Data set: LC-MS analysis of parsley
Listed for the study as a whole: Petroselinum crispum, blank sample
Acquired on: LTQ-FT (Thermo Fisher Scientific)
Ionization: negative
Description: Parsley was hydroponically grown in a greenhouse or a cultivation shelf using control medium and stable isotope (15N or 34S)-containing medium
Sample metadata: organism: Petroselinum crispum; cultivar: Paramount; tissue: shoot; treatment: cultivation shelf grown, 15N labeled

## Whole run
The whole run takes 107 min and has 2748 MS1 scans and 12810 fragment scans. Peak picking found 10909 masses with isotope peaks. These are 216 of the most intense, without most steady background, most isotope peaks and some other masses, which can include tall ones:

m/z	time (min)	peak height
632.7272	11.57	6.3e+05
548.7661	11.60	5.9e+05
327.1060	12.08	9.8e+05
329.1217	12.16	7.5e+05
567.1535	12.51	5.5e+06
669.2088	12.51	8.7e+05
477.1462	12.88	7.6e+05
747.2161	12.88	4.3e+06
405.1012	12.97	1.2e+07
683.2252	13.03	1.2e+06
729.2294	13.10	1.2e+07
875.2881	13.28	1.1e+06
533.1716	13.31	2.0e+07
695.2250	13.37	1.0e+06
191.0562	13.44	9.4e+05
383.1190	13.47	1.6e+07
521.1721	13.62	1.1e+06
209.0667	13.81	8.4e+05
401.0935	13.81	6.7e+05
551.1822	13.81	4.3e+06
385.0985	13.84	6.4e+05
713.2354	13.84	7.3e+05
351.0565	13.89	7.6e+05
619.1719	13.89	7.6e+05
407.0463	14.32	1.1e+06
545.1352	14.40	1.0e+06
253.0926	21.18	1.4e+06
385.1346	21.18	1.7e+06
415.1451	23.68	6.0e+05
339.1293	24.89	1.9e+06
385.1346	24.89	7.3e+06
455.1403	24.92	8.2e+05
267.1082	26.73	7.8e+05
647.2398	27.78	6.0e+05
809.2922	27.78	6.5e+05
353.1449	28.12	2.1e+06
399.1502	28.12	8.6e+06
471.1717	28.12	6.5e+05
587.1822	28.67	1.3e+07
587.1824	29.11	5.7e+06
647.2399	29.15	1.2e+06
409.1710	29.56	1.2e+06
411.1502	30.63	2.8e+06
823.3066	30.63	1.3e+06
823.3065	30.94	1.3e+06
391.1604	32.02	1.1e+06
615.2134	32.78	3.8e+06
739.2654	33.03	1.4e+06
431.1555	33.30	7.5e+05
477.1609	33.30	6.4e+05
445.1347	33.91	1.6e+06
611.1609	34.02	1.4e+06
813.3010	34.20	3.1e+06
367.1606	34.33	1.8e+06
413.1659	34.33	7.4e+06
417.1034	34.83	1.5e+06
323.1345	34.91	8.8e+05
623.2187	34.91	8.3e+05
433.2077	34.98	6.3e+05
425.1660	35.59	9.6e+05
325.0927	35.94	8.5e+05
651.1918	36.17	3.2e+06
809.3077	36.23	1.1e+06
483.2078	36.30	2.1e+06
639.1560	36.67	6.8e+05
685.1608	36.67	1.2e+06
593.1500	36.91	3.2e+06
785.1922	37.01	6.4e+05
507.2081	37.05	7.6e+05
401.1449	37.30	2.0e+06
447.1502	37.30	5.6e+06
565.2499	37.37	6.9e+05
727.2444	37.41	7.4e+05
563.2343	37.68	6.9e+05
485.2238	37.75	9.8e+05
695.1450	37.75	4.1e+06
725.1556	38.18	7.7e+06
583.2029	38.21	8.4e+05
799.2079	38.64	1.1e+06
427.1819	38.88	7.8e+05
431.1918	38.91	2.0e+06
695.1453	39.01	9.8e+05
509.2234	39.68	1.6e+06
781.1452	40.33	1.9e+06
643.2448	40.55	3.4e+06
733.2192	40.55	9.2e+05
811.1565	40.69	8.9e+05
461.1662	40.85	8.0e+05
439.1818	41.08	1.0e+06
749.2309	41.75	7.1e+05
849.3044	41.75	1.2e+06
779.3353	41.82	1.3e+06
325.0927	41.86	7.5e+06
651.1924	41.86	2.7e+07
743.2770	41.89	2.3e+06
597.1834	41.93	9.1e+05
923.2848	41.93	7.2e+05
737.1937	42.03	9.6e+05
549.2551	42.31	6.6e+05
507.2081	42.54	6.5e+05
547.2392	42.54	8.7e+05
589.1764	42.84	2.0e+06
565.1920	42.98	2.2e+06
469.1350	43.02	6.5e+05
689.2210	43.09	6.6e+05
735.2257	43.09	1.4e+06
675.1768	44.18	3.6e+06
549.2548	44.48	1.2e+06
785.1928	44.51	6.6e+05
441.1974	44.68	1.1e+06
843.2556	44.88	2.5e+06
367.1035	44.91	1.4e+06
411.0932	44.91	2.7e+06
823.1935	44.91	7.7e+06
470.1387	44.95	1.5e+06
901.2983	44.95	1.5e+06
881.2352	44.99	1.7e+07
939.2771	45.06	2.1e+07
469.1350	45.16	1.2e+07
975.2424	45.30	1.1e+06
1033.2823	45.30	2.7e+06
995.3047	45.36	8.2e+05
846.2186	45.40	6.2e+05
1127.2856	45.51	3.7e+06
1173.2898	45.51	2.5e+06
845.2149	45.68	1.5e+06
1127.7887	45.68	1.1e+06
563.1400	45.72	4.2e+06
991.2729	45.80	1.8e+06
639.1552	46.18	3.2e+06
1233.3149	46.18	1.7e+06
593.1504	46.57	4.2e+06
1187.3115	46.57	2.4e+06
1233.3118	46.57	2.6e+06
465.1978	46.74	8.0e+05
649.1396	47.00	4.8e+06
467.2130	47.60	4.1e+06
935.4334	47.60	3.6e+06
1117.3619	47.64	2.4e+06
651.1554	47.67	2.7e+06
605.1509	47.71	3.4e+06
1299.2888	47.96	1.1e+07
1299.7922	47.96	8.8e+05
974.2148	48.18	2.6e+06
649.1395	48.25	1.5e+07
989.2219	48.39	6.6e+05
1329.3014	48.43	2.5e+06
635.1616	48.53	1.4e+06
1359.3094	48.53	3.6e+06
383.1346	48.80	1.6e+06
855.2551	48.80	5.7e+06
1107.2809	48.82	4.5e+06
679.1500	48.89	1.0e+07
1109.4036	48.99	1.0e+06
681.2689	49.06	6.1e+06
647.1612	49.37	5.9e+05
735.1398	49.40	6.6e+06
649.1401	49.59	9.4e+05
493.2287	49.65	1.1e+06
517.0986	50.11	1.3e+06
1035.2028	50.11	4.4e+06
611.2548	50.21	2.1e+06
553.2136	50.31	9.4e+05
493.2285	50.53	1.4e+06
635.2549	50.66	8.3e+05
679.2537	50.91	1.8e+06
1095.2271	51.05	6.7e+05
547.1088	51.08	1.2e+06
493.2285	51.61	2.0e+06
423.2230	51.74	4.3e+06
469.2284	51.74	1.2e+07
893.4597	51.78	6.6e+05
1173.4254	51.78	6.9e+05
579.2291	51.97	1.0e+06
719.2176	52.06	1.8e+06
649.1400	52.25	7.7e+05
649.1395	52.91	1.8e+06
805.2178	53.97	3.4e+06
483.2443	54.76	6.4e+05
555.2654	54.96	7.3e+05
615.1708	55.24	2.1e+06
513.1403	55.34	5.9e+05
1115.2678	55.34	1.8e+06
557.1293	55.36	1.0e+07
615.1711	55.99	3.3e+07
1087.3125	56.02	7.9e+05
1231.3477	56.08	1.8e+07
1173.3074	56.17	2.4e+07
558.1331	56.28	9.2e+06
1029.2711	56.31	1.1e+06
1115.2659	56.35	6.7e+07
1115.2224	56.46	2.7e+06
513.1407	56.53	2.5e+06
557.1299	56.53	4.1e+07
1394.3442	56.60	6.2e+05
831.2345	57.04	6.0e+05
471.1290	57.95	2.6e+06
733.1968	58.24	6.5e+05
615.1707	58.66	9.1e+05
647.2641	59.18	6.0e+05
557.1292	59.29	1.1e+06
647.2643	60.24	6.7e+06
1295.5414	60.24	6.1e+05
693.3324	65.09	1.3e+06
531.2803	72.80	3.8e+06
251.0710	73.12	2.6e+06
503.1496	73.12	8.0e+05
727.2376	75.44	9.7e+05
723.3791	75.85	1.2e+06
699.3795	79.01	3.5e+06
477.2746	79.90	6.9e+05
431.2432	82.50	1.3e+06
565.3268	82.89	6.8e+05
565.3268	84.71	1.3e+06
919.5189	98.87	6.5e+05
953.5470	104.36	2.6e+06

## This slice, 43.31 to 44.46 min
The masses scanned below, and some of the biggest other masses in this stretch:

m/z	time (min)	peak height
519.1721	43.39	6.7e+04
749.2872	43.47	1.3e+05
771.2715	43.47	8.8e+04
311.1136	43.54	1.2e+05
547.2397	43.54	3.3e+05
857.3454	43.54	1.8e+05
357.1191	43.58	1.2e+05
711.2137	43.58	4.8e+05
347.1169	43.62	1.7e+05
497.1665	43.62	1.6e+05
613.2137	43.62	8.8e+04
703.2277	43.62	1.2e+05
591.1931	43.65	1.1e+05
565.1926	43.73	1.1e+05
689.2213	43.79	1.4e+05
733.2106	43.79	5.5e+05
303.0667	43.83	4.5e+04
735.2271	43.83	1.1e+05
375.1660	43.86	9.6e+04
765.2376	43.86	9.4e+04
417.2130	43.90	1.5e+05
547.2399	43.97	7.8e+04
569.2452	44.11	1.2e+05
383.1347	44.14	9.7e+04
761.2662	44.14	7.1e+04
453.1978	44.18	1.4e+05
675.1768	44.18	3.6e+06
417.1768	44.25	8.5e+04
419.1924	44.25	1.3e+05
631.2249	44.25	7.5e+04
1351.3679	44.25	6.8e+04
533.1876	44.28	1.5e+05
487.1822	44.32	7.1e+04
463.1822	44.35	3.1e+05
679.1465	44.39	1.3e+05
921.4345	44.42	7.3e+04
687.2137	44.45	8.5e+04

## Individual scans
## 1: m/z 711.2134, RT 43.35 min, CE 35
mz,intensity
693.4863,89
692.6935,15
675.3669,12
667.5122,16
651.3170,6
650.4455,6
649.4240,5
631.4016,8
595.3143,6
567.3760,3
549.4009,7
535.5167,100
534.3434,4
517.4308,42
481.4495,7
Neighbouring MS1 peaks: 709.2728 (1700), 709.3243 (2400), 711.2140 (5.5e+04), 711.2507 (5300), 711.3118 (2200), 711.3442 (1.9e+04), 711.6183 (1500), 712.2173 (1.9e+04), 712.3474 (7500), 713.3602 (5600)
Best ion formula, uncertain: C32H39O18-. Much of the strong signal is not assigned to this ion.

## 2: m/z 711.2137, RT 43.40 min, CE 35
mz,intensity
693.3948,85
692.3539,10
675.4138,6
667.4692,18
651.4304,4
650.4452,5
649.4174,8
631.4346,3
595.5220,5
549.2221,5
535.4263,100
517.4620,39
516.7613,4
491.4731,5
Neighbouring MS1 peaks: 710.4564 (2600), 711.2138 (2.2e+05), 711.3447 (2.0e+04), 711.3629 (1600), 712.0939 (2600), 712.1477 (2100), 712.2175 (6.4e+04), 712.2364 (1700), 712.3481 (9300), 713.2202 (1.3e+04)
Best ion formula, uncertain: C32H39O18-. Much of the strong signal is not assigned to this ion.

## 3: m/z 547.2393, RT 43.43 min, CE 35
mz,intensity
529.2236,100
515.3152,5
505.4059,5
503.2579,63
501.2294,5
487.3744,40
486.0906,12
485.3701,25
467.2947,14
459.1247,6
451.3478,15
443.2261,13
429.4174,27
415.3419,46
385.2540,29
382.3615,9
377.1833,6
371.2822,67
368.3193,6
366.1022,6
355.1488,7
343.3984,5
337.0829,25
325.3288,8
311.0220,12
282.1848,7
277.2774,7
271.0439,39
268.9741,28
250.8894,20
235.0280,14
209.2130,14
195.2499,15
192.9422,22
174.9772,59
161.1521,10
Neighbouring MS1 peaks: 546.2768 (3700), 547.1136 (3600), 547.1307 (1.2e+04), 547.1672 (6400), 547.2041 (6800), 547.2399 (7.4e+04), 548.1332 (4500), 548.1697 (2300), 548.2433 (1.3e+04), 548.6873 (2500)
Best ion formula, uncertain: C25H39O13-. This scan alone may not settle the call. Much of the strong signal is not assigned to this ion.

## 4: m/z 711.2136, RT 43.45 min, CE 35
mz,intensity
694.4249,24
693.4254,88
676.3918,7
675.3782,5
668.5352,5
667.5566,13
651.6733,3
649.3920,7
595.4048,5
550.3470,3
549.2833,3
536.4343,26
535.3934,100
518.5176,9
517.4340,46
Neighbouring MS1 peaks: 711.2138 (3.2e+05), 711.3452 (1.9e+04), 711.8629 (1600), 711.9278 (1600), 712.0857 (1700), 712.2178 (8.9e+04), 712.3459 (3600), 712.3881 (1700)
Best ion formula, uncertain: C32H39O18-. Much of the strong signal is not assigned to this ion.

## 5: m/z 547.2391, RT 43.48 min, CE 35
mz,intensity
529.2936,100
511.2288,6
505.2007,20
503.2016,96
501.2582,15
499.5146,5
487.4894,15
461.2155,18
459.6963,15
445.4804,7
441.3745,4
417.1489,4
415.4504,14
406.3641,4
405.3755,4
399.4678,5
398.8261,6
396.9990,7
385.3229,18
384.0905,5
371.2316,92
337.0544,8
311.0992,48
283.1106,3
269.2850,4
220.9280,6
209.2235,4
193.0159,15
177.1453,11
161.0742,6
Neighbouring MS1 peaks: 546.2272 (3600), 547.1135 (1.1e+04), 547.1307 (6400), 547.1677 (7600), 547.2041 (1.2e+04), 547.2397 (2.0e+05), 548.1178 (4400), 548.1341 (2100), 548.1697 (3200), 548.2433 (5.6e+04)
Best ion formula, uncertain: C25H39O13-. This scan alone may not settle the call. Much of the strong signal is not assigned to this ion.

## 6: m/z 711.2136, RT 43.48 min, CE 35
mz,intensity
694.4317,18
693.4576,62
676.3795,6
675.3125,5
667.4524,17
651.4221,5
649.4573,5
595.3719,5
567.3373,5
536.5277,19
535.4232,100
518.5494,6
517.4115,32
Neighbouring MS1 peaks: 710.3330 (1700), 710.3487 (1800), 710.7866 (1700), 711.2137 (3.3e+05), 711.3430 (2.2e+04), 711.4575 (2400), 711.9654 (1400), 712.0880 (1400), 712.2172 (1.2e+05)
Best ion formula, uncertain: C32H39O18-. Much of the strong signal is not assigned to this ion.

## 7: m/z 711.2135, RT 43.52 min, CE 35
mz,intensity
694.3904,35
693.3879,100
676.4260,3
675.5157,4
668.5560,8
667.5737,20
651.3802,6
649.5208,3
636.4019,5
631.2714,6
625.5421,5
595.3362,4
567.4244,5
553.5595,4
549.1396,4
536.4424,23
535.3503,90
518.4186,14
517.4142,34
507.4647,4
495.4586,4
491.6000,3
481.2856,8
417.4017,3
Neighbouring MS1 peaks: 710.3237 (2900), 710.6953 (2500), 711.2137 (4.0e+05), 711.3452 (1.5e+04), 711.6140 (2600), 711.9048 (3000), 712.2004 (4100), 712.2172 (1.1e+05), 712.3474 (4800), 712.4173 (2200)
Best ion formula, uncertain: C32H39O18-. Much of the strong signal is not assigned to this ion.

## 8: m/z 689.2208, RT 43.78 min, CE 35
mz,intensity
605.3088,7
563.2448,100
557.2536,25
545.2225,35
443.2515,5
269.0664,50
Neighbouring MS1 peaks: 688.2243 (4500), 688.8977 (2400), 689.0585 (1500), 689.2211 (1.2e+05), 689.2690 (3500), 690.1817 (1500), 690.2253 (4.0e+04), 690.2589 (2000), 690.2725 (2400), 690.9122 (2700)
Tentative formulas, best first: C33H41N2O10S2- 0.10.

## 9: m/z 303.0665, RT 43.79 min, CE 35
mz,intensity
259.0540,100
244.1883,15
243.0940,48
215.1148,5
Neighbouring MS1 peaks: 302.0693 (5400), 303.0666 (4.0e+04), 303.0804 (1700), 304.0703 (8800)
[M-H]- of C13H18Cl2N2O2; best candidate, uncertain: Melphalan, NC(Cc1ccc(N(CCCl)CCCl)cc1)C(=O)O. (p = 0.56).
Fragment ions: m/z 259.0540 C12H15Cl2NO-•

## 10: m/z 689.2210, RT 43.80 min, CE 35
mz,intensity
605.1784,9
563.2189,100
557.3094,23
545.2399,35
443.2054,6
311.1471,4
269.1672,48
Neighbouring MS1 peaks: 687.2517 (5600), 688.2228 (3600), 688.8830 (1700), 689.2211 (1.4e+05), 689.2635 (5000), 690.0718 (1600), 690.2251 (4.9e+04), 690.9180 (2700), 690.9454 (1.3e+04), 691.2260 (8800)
Not annotated.

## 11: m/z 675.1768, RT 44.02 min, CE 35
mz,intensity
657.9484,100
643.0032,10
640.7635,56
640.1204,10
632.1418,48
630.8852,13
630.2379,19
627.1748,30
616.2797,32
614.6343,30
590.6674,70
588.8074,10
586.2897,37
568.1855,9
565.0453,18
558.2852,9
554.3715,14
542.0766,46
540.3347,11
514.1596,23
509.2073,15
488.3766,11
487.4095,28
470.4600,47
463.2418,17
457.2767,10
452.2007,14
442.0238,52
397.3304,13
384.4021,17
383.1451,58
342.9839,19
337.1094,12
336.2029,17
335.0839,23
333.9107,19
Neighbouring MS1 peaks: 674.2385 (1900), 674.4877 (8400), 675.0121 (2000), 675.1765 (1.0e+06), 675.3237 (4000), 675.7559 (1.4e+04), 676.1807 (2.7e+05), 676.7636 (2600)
Best ion formula, uncertain: C28H35O19-. Much of the strong signal is not assigned to this ion.

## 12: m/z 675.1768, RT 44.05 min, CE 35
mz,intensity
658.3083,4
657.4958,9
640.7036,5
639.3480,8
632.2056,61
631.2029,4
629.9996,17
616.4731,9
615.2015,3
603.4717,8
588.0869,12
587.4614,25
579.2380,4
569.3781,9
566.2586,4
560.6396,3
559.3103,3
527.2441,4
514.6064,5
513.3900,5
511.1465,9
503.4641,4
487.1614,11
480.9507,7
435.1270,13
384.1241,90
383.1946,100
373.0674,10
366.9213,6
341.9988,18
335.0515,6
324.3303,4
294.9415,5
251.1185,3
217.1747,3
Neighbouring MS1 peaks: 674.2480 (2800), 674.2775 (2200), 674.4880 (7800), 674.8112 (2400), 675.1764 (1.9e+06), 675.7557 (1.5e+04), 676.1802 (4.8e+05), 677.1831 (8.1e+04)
Tentative formulas, best first: C22H36N4O18P- 0.53. If right, neutral C22H37N4O18P, [M-H]-. Assuming C22H36N4O18P-: fragment formulas: 341.9988 C7H9N3O11P-, 335.0515 C14H11N2O8-.

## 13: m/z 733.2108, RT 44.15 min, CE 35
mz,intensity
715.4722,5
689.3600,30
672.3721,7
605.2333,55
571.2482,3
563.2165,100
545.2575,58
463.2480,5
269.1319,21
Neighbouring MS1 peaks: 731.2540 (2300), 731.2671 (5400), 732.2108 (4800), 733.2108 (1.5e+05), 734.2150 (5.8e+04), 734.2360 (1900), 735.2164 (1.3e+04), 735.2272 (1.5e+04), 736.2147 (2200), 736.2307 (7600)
Tentative formulas, best first: C34H41N2O12S2- 0.39.

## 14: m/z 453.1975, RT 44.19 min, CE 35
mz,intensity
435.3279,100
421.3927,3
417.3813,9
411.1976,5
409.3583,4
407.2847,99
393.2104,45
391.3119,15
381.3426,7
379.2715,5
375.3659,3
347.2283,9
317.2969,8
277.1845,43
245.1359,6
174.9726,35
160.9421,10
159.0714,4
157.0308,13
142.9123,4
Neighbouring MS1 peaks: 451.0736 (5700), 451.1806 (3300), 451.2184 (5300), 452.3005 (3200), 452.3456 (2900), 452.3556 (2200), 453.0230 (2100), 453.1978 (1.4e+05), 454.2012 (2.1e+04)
Best ion formula, uncertain: C19H33O12-. Much of the strong signal is not assigned to this ion.

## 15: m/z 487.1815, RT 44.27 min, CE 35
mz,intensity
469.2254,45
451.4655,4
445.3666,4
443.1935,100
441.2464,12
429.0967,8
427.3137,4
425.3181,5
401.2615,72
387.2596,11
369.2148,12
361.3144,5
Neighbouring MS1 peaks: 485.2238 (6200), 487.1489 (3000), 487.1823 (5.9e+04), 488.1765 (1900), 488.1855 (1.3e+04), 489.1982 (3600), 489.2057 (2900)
Best ion formula, uncertain: C22H31O12-. Much of the strong signal is not assigned to this ion.

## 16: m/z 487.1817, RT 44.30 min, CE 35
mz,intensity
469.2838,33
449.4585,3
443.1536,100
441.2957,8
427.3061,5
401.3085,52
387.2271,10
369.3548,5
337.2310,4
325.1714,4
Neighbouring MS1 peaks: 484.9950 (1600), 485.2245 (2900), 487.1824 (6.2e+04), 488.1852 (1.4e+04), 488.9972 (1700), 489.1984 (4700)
Best ion formula, uncertain: C22H31O12-.

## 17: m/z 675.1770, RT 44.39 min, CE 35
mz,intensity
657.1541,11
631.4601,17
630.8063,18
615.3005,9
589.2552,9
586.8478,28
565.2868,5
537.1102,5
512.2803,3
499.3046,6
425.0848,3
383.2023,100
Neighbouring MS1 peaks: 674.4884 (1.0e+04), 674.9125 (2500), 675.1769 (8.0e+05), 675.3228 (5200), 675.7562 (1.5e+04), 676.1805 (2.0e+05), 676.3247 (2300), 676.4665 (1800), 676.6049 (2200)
Tentative formulas, best first: C28H35O19- 0.45.

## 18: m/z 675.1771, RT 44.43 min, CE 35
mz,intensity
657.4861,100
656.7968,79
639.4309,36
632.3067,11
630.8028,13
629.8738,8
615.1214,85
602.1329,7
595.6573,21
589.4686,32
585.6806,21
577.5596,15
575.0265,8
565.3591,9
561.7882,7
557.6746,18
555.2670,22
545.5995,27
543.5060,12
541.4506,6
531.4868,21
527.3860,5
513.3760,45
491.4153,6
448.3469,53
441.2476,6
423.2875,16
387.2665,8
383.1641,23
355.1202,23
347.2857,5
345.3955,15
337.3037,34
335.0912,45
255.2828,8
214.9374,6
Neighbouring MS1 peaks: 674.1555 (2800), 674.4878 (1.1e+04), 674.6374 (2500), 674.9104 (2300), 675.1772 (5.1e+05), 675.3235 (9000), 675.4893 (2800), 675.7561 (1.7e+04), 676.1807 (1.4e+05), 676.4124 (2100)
Best ion formula, uncertain: C28H35O19-. Much of the strong signal is not assigned to this ion.

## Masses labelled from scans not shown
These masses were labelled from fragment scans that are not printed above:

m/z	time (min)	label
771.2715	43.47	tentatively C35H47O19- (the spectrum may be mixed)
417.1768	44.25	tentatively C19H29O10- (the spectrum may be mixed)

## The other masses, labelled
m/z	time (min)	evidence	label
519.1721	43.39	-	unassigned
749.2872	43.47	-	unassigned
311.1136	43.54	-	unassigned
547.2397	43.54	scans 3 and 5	tentatively C25H39O13- (the spectrum may be mixed)
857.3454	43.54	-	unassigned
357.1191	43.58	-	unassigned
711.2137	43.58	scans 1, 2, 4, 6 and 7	tentatively C32H39O18- (the spectrum may be mixed)
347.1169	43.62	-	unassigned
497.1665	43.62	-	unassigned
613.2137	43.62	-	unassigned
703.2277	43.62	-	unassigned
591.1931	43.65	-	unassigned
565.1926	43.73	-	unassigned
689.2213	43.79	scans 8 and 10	unassigned
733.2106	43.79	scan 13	unassigned
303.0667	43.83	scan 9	tentatively Melphalan, C13H18Cl2N2O2 [M-H]-
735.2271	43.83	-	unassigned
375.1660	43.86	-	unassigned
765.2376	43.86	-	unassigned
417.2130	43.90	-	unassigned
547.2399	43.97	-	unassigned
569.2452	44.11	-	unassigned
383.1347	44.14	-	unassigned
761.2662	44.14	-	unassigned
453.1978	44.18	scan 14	tentatively C19H33O12- (the spectrum may be mixed)
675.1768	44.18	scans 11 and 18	tentatively C28H35O19- (the spectrum may be mixed)
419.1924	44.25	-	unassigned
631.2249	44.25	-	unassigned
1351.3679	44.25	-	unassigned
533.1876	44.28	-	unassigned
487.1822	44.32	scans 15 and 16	tentatively C22H31O12- (the spectrum may be mixed)
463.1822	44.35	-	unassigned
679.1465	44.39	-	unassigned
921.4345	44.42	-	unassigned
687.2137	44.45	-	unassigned